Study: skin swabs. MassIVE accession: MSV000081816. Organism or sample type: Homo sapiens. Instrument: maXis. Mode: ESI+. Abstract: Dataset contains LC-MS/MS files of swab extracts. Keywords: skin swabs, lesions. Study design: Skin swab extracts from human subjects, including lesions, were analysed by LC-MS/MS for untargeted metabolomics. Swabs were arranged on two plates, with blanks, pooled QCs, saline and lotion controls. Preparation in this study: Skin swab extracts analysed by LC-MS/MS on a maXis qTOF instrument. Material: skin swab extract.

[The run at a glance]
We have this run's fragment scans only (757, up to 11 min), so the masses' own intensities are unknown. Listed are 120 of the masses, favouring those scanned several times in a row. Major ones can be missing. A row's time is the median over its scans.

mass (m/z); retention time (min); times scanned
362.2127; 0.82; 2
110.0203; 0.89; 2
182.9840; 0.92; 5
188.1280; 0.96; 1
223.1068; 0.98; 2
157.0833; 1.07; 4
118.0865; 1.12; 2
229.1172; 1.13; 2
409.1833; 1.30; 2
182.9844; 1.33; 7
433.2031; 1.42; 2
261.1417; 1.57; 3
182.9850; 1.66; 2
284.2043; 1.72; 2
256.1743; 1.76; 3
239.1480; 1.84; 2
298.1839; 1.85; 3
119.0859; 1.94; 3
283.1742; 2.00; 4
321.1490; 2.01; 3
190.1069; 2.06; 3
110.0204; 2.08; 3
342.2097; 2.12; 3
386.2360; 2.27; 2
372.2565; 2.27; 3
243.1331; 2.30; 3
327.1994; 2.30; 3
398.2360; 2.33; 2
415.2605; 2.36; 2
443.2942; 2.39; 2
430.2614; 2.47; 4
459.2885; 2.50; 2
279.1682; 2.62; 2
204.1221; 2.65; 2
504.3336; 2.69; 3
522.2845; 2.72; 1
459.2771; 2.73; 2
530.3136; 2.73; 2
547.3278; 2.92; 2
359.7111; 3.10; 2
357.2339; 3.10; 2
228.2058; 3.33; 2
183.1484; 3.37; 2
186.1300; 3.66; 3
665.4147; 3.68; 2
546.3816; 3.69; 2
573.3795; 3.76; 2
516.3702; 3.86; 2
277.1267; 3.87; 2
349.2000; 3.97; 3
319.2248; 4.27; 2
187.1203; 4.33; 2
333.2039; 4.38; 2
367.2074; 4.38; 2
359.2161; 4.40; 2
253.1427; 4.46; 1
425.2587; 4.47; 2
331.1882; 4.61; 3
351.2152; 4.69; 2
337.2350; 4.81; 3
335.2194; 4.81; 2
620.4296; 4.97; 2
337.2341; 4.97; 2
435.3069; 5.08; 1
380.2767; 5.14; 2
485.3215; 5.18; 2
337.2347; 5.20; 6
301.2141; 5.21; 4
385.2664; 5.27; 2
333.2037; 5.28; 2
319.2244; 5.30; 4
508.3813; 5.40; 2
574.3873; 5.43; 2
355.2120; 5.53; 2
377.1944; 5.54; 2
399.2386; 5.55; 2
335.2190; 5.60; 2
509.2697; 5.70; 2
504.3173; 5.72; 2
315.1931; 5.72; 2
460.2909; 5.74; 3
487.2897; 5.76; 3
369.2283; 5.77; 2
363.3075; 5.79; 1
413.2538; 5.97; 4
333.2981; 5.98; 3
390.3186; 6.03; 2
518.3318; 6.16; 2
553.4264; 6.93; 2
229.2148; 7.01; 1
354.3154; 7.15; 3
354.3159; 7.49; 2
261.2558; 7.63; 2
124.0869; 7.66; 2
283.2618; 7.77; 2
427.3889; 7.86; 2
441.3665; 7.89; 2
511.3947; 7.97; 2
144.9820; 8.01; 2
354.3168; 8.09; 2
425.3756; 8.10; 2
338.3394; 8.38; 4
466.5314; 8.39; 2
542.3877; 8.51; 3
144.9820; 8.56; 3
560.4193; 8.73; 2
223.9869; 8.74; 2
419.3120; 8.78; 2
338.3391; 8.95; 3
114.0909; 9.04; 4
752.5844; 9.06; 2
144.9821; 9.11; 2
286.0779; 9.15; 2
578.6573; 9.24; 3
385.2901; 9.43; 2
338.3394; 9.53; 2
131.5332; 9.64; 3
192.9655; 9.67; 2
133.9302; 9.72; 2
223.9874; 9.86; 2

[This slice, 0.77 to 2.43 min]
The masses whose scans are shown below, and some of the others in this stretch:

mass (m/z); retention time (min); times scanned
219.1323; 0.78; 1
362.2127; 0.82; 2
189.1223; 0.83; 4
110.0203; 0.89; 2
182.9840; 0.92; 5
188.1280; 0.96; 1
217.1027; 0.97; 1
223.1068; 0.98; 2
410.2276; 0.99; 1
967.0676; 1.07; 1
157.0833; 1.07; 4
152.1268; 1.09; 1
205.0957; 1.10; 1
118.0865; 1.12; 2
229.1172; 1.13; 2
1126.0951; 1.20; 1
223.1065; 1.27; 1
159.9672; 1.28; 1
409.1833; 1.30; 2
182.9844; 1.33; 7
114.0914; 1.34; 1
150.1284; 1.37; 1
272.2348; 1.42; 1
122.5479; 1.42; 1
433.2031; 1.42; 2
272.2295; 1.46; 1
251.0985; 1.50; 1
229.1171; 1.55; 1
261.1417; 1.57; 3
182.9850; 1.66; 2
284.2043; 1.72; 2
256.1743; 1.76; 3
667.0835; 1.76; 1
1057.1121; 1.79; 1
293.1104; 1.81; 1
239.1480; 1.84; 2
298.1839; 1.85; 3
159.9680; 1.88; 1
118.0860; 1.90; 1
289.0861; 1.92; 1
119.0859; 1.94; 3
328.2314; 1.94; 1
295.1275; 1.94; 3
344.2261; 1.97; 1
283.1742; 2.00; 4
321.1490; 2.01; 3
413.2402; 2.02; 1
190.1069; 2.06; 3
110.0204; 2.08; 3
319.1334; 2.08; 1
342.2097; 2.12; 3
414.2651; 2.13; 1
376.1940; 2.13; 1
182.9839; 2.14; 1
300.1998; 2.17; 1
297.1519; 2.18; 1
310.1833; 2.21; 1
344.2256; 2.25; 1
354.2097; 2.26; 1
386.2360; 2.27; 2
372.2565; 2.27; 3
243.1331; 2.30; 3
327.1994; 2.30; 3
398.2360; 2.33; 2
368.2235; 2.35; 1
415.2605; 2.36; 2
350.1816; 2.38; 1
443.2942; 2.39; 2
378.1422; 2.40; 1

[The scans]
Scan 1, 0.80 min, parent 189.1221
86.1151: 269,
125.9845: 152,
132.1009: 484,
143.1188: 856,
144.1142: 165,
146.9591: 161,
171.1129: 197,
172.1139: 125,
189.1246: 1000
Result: C8H17N2O3+; most likely C8H16N2O3 as [M+H]+. No structure assigned. Estimated probability 0.92. Class: Carboxylic acids and derivatives.
Assigned peaks: 189.1246 = C8H17N2O3+ precursor; 171.1129 = C8H15N2O2+ (H2O lost); 143.1188 = C7H15N2O+ (CH2O2 lost); 132.1009 = C6H14NO2+ (C2H3NO lost)

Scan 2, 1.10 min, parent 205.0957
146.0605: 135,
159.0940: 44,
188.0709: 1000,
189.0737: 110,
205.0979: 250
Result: Level 2: Tryptophan | C11H12N2O2 | [M+H]+ | NC(Cc1c[nH]c2ccccc12)C(=O)O Could also be O=C(O)CNCc1c[nH]c2ccccc12.
Assigned peaks: 205.0979 = C11H13N2O2+ precursor; 188.0709 = C11H10NO2+ (NH3 lost); 146.0605 = C9H8NO+ (C2H5NO lost)

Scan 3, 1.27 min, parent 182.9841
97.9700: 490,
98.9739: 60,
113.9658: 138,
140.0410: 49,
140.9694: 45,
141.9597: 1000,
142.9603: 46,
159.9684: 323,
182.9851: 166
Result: Likely inorganic or metal-containing ion. Estimated probability 0.80.

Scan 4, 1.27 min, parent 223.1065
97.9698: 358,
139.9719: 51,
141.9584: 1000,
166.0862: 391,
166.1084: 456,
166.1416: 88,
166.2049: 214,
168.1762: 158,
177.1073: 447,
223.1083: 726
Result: Ion formula probably C11H15N2O3+. A better scan would help confirm this.

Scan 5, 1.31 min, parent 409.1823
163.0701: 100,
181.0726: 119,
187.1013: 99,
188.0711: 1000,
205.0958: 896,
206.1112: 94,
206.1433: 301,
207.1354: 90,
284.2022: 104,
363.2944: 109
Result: Ion formula probably C22H25N4O4+. Estimated probability 0.84.
Assigned peaks: 206.1112 = C7H16N3O4+; 205.0958 = C11H13N2O2+; 188.0711 = C11H10NO2+; 181.0726 = C7H9N4O2+; 163.0701 = C5H11N2O4+

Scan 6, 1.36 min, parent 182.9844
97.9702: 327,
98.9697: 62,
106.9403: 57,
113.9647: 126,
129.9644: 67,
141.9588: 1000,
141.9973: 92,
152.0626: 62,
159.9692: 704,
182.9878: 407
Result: Likely inorganic or metal-containing ion. Estimated probability 0.80.

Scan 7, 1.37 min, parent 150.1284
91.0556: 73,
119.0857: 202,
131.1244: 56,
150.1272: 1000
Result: Composition C10H16N+; not identified further. Estimated probability 0.98.
Assigned peaks: 150.1272 = C10H16N+ precursor; 119.0857 = C9H11+ (CH5N lost); 91.0556 = C7H7+ (C3H9N lost)

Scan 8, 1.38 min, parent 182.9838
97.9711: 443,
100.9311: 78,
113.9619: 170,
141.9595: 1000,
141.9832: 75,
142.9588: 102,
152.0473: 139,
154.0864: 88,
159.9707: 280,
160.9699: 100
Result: Likely inorganic or metal-containing ion. Estimated probability 0.80.

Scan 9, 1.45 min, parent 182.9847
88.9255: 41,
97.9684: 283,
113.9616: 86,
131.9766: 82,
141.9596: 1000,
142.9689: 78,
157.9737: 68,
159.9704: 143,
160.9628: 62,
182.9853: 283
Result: Likely inorganic or metal-containing ion. Estimated probability 0.80.

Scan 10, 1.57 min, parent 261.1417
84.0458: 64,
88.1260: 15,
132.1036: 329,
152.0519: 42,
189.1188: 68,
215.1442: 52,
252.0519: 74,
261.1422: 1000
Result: C11H21N2O5+; most likely C11H20N2O5 as [M+H]+. No structure assigned. A better scan would help confirm this. Estimated probability 0.89.
Assigned peaks: 261.1422 = C11H21N2O5+ precursor; 132.1036 = C6H14NO2+; 84.0458 = C4H6NO+
Structure candidates for C11H20N2O5 [M+H]+, most likely first: 29% gamma-Glutamylleucine, CC(C)CC(NC(=O)CCC(N)C(=O)O)C(=O)O; 19% gamma-Glu-Ile, CCC(C)C(NC(=O)CCC(N)C(=O)O)C(=O)O; 4% 2-[[(4S)-4-amino-4-carboxybutanoyl]amino]hexanoic acid, CCCCC(NC(=O)CCC(N)C(=O)O)C(=O)O; 48% none of these

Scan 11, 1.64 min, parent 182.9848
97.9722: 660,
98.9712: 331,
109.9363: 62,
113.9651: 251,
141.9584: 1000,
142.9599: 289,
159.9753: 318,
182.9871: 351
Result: Likely inorganic or metal-containing ion. Estimated probability 0.80.

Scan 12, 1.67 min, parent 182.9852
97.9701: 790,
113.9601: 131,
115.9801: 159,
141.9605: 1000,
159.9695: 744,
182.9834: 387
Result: Likely inorganic or metal-containing ion. Estimated probability 0.80.

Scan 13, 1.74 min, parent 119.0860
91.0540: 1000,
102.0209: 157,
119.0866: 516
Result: Composition C9H11+; not identified further. A better scan would help confirm this. Estimated probability 0.98.
Assigned peaks: 119.0866 = C9H11+ precursor; 91.0540 = C7H7+ (C2H4 lost)

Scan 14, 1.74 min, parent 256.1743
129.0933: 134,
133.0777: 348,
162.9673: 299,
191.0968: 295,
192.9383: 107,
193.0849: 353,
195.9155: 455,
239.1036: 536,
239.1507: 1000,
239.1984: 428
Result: Ion formula probably C10H26NO6+. A better scan would help confirm this. Some main peaks are unassigned, so the spectrum may be mixed.

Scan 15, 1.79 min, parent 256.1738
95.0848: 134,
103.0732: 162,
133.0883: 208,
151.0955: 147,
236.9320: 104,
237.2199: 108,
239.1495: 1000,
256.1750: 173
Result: Composition C10H26NO6+; not identified further. A better scan would help confirm this. Estimated probability 0.94.
Assigned peaks: 256.1750 = C10H26NO6+ precursor; 239.1495 = C10H23O6+ (NH3 lost); 151.0955 = C6H15O4+; 95.0848 = C7H11+

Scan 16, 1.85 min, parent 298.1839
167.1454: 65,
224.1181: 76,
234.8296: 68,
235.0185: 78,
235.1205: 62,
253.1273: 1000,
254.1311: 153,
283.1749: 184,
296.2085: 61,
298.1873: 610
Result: Ion formula probably C12H28NO7+. This spectrum alone may not be enough to confirm it. Estimated probability 0.52.
Assigned peaks: 298.1873 = C12H28NO7+ precursor; 253.1273 = C10H21O7+ (C2H7N lost)
Structure candidates for C12H24O7 [M+NH4]+, most likely first: 12% CCOC(=O)COCCOCCOCCOCCO; 88% none of these

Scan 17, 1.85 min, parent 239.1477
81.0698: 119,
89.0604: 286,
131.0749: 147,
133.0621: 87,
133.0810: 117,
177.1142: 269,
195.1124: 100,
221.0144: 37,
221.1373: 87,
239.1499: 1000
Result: [M+H]+ of C10H22O6, probably pentaethylene glycol, OCCOCCOCCOCCOCCO.

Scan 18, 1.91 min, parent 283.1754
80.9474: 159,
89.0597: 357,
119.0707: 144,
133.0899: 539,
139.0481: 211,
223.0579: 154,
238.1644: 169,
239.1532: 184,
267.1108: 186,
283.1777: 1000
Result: C12H27O7+; most likely C12H26O7 as [M+H]+. No structure assigned. Some main peaks are unassigned, so the spectrum may be mixed.

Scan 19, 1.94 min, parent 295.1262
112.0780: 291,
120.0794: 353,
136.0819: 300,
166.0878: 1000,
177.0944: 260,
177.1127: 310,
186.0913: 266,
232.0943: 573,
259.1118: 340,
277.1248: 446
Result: [M+H]+ of C14H18N2O5; best candidate, uncertain: Glutamylphenylalanine, NC(CCC(=O)NC(Cc1ccccc1)C(=O)O)C(=O)O.

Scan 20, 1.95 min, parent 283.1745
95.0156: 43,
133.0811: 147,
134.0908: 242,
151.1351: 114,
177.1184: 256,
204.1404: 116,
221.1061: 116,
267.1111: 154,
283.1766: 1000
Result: Composition C12H27O7+; not identified further. A better scan would help confirm this. Some main peaks are unassigned, so the spectrum may be mixed.

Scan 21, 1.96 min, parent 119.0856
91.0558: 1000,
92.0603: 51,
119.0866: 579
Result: Ion formula probably C9H11+. Estimated probability 0.82.
Assigned peaks: 119.0866 = C9H11+ precursor; 91.0558 = C7H7+ (C2H4 lost)

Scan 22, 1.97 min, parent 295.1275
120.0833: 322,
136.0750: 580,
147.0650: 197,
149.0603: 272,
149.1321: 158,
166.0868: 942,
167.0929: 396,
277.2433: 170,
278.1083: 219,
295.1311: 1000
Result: [M+H]+ of C14H18N2O5; best candidate, uncertain: Glutamylphenylalanine, NC(CCC(=O)NC(Cc1ccccc1)C(=O)O)C(=O)O. Estimated probability 0.58.
Assigned peaks: 295.1311 = C14H19N2O5+ precursor; 166.0868 = C9H12NO2+; 149.1321 = C11H17+; 149.0603 = C9H9O2+; 147.0650 = C6H11O4+; 136.0750 = C8H10NO+
Structure candidates for C14H18N2O5 [M+H]+, most likely first: 58% Glutamylphenylalanine, NC(CCC(=O)NC(Cc1ccccc1)C(=O)O)C(=O)O; 42% none of these

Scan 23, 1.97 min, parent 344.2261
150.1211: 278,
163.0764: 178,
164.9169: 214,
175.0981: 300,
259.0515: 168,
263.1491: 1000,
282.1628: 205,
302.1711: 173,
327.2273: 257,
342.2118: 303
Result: Ranked ion formulas (unconfirmed): C18H34NO3S+, score 0.16. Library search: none.

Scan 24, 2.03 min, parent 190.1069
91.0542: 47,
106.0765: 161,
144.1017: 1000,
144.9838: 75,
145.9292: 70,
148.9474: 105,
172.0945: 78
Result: Composition C8H16NO4+; not identified further. Estimated probability 0.96. Class: Carboxylic acids and derivatives.
Assigned peaks: 144.1017 = C7H14NO2+ (CH2O2 lost); 91.0542 = C7H7+

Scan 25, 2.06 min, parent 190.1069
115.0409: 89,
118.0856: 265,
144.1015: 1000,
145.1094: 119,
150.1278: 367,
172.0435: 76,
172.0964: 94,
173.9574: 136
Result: Composition C8H16NO4+; not identified further. Estimated probability 1.00. Class: Carboxylic acids and derivatives.
Assigned peaks: 172.0964 = C8H14NO3+ (H2O lost); 144.1015 = C7H14NO2+ (CH2O2 lost); 118.0856 = C5H12NO2+ (C3H4O2 lost)

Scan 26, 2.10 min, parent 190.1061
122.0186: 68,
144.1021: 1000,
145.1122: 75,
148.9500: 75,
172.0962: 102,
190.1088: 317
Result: Composition C8H16NO4+; not identified further. Estimated probability 1.00.
Assigned peaks: 190.1088 = C8H16NO4+ precursor; 172.0962 = C8H14NO3+ (H2O lost); 144.1021 = C7H14NO2+ (CH2O2 lost)

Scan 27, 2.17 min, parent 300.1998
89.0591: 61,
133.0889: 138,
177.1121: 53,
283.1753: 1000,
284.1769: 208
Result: [M+NH4]+ of C12H26O7: Hexaethylene glycol, OCCOCCOCCOCCOCCOCCO. Estimated probability 0.95.
Assigned peaks: 283.1753 = C12H27O7+ (NH3 lost); 89.0591 = C4H9O2+ (piece *CCOCCO)
Structure candidates for C12H26O7 [M+NH4]+, most likely first: 95% Hexaethylene glycol, OCCOCCOCCOCCOCCOCCO; 5% none of these

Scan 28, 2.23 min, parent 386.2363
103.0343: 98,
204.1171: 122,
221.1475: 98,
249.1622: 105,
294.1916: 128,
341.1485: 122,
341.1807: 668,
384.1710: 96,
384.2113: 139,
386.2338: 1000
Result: Neutral losses: C2H7N to 341.1807. Ranked ion formulas (unconfirmed): C20H36NO4S+, score 0.30. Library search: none.

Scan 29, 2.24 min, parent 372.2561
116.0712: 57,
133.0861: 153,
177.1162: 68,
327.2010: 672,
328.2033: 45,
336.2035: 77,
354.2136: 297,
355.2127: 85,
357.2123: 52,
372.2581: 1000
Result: Neutral losses: C2H7N to 327.2010. By mass alone: 116.0712 C5H10NO2+. Formula: undetermined. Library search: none.

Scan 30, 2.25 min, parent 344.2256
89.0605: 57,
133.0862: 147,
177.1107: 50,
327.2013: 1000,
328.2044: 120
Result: [M+NH4]+ of C14H30O8: heptaethylene glycol, OCCOCCOCCOCCOCCOCCOCCO. Estimated probability 0.97. Class: Organooxygen compounds.
Assigned peaks: 327.2013 = C14H31O8+ (NH3 lost); 177.1107 = C8H17O4+ (piece *CCOCCOCCOCCO); 133.0862 = C6H13O3+ (piece *CCOCCOCCO); 89.0605 = C4H9O2+ (piece *CCOCCO)
Structure candidates for C14H30O8 [M+NH4]+, most likely first: 97% heptaethylene glycol, OCCOCCOCCOCCOCCOCCOCCO; 3% none of these

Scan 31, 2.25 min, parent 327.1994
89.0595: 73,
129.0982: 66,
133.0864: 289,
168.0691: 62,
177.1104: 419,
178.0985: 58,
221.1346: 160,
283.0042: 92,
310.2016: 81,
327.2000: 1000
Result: Comes out with scan 30, and together they fit one molecule, C14H30O8, as [M+NH4]+ there and [M+H]+ here. [M+H]+ of C14H30O8; best candidate, uncertain: heptaethylene glycol, OCCOCCOCCOCCOCCOCCOCCO. Estimated probability 0.58.
Assigned peaks: 327.2000 = C14H31O8+ precursor; 177.1104 = C8H17O4+; 133.0864 = C6H13O3+; 89.0595 = C4H9O2+
Structure candidates for C14H30O8 [M+H]+, most likely first: 58% heptaethylene glycol, OCCOCCOCCOCCOCCOCCOCCO; 42% none of these

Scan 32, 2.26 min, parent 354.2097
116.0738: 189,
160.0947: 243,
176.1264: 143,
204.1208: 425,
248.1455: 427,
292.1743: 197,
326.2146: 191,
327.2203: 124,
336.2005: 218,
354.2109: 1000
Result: Composition C15H32NO8+; not identified further. A better scan would help confirm this.

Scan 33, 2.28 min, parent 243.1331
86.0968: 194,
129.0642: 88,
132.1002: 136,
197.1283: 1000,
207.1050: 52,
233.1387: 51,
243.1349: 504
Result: Tentatively Pyroglutamylleucine, CC(C)CC(NC(=O)C1CCC(=O)N1)C(=O)O or a related isomer (C11H18N2O4, [M+H]+). Estimated probability 0.51.
Assigned peaks: 243.1349 = C11H19N2O4+ precursor; 197.1283 = C10H17N2O2+ (CH2O2 lost); 132.1002 = C6H14NO2+; 129.0642 = C5H9N2O2+; 86.0968 = C5H12N+
Structure candidates for C11H18N2O4 [M+H]+, most likely first: 43% Pyroglutamylleucine, CC(C)CC(NC(=O)C1CCC(=O)N1)C(=O)O; 9% PyroglutamylIsoleucine, CCC(C)C(NC(=O)C1CCC(=O)N1)C(=O)O; 48% none of these

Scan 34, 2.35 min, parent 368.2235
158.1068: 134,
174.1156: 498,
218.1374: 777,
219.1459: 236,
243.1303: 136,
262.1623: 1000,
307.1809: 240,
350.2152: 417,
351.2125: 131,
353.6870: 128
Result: Ion formula probably C16H34NO8+. This ion alone may not settle the call. Estimated probability 0.62.
Assigned peaks: 350.2152 = C16H32NO7+ (H2O lost); 262.1623 = C12H24NO5+; 218.1374 = C10H20NO4+

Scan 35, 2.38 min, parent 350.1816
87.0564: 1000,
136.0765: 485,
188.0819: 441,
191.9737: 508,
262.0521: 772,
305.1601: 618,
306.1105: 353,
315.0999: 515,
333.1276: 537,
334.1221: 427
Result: Neutral losses: CH3NO to 305.1601. By mass alone: 87.0564 C3H7N2O+. Formula: undetermined. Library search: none.

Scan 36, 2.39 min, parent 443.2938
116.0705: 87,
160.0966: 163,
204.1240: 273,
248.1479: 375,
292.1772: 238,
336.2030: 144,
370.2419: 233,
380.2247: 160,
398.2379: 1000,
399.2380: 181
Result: Neutral losses: C2H7N to 398.2379. By mass alone: 116.0705 C5H10NO2+. Formula: undetermined. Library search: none.

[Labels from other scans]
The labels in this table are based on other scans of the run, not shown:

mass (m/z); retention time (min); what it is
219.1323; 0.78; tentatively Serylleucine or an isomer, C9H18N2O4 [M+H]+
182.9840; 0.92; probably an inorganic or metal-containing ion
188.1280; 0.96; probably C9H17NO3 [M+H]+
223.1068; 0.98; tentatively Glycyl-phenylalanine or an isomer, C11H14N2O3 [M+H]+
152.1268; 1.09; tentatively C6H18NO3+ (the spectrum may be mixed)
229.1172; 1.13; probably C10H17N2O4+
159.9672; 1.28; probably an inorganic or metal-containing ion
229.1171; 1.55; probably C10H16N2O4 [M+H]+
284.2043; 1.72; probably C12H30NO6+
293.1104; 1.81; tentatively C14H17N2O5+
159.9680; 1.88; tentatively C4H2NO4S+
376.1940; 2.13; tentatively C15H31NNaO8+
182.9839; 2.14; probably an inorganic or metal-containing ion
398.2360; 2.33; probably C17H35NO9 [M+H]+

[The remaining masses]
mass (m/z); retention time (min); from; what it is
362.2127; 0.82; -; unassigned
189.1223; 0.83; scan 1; probably C8H16N2O3 [M+H]+
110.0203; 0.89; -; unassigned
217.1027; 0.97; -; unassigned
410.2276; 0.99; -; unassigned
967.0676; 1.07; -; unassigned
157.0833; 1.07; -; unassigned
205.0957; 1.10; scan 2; putatively Tryptophan or an isomer, C11H12N2O2 [M+H]+
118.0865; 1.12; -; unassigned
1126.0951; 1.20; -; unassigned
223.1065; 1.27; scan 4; tentatively C11H15N2O3+
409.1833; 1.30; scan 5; tentatively C22H25N4O4+
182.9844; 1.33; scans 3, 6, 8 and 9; probably an inorganic or metal-containing ion
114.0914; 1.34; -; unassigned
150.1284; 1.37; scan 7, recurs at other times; C10H16N+ (perhaps background, or a peak's tail)
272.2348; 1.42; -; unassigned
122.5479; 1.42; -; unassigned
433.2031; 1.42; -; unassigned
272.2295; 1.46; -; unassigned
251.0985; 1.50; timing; probably [M+Na]+ of the molecule that gives 229.1171 (C10H16N2O4)
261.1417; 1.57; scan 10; probably C11H20N2O5 [M+H]+
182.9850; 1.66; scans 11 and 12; probably an inorganic or metal-containing ion
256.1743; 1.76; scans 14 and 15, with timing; probably [M+NH4]+ of the molecule that gives 239.1480 (likely pentaethylene glycol), usually a lab contaminant
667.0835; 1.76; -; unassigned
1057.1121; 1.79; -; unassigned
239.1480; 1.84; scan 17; likely pentaethylene glycol, C10H22O6 [M+H]+, usually a lab contaminant
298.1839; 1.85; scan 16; tentatively C12H28NO7+, in a PEG-type series, so probably a contaminant
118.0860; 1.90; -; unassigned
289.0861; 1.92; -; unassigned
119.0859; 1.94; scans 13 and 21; probably C9H11+
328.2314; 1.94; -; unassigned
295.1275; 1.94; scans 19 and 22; tentatively Glutamylphenylalanine, C14H18N2O5 [M+H]+
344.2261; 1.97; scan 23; unassigned
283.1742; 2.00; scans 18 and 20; probably C12H26O7 [M+H]+ (the spectrum may be mixed), in a PEG-type series, so probably a contaminant
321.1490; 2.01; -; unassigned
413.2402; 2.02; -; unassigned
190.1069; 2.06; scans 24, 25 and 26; C8H16NO4+
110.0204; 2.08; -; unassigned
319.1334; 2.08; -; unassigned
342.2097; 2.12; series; probably a PEG-type polymer or detergent, one of a series 44.026 Da apart in neutral mass
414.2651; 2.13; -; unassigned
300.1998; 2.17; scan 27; Hexaethylene glycol, C12H26O7 [M+NH4]+, usually a lab contaminant
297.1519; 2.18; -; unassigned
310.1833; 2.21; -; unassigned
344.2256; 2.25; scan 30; heptaethylene glycol, C14H30O8 [M+NH4]+, usually a lab contaminant
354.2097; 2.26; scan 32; probably C15H32NO8+
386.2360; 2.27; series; probably a PEG-type polymer or detergent, one of a series 44.026 Da apart in neutral mass
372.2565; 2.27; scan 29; unassigned
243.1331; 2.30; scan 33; tentatively Pyroglutamylleucine or an isomer, C11H18N2O4 [M+H]+
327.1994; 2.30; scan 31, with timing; probably [M+H]+ of the molecule that gives 344.2256 (heptaethylene glycol), usually a lab contaminant
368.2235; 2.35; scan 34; tentatively C16H34NO8+
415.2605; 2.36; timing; probably [M+NH4]+ of the molecule that gives 398.2360 (C17H35NO9)
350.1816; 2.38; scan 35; unassigned
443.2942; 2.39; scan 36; unassigned
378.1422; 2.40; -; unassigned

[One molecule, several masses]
- At 1.55 min, 2 masses probably come from one molecule, C10H16N2O4: 229.1171 [M+H]+ and 251.0985 [M+Na]+.
- At 1.84 min, 2 masses probably come from one molecule, likely pentaethylene glycol (C10H22O6), usually a lab contaminant: 239.1480 [M+H]+ and 256.1743 [M+NH4]+.
- At 2.25 min, 2 masses probably come from one molecule, heptaethylene glycol (C14H30O8), usually a lab contaminant: 344.2256 [M+NH4]+ and 327.1994 [M+H]+.
- At 2.33 min, 2 masses probably come from one molecule, C17H35NO9: 398.2360 [M+H]+ and 415.2605 [M+NH4]+.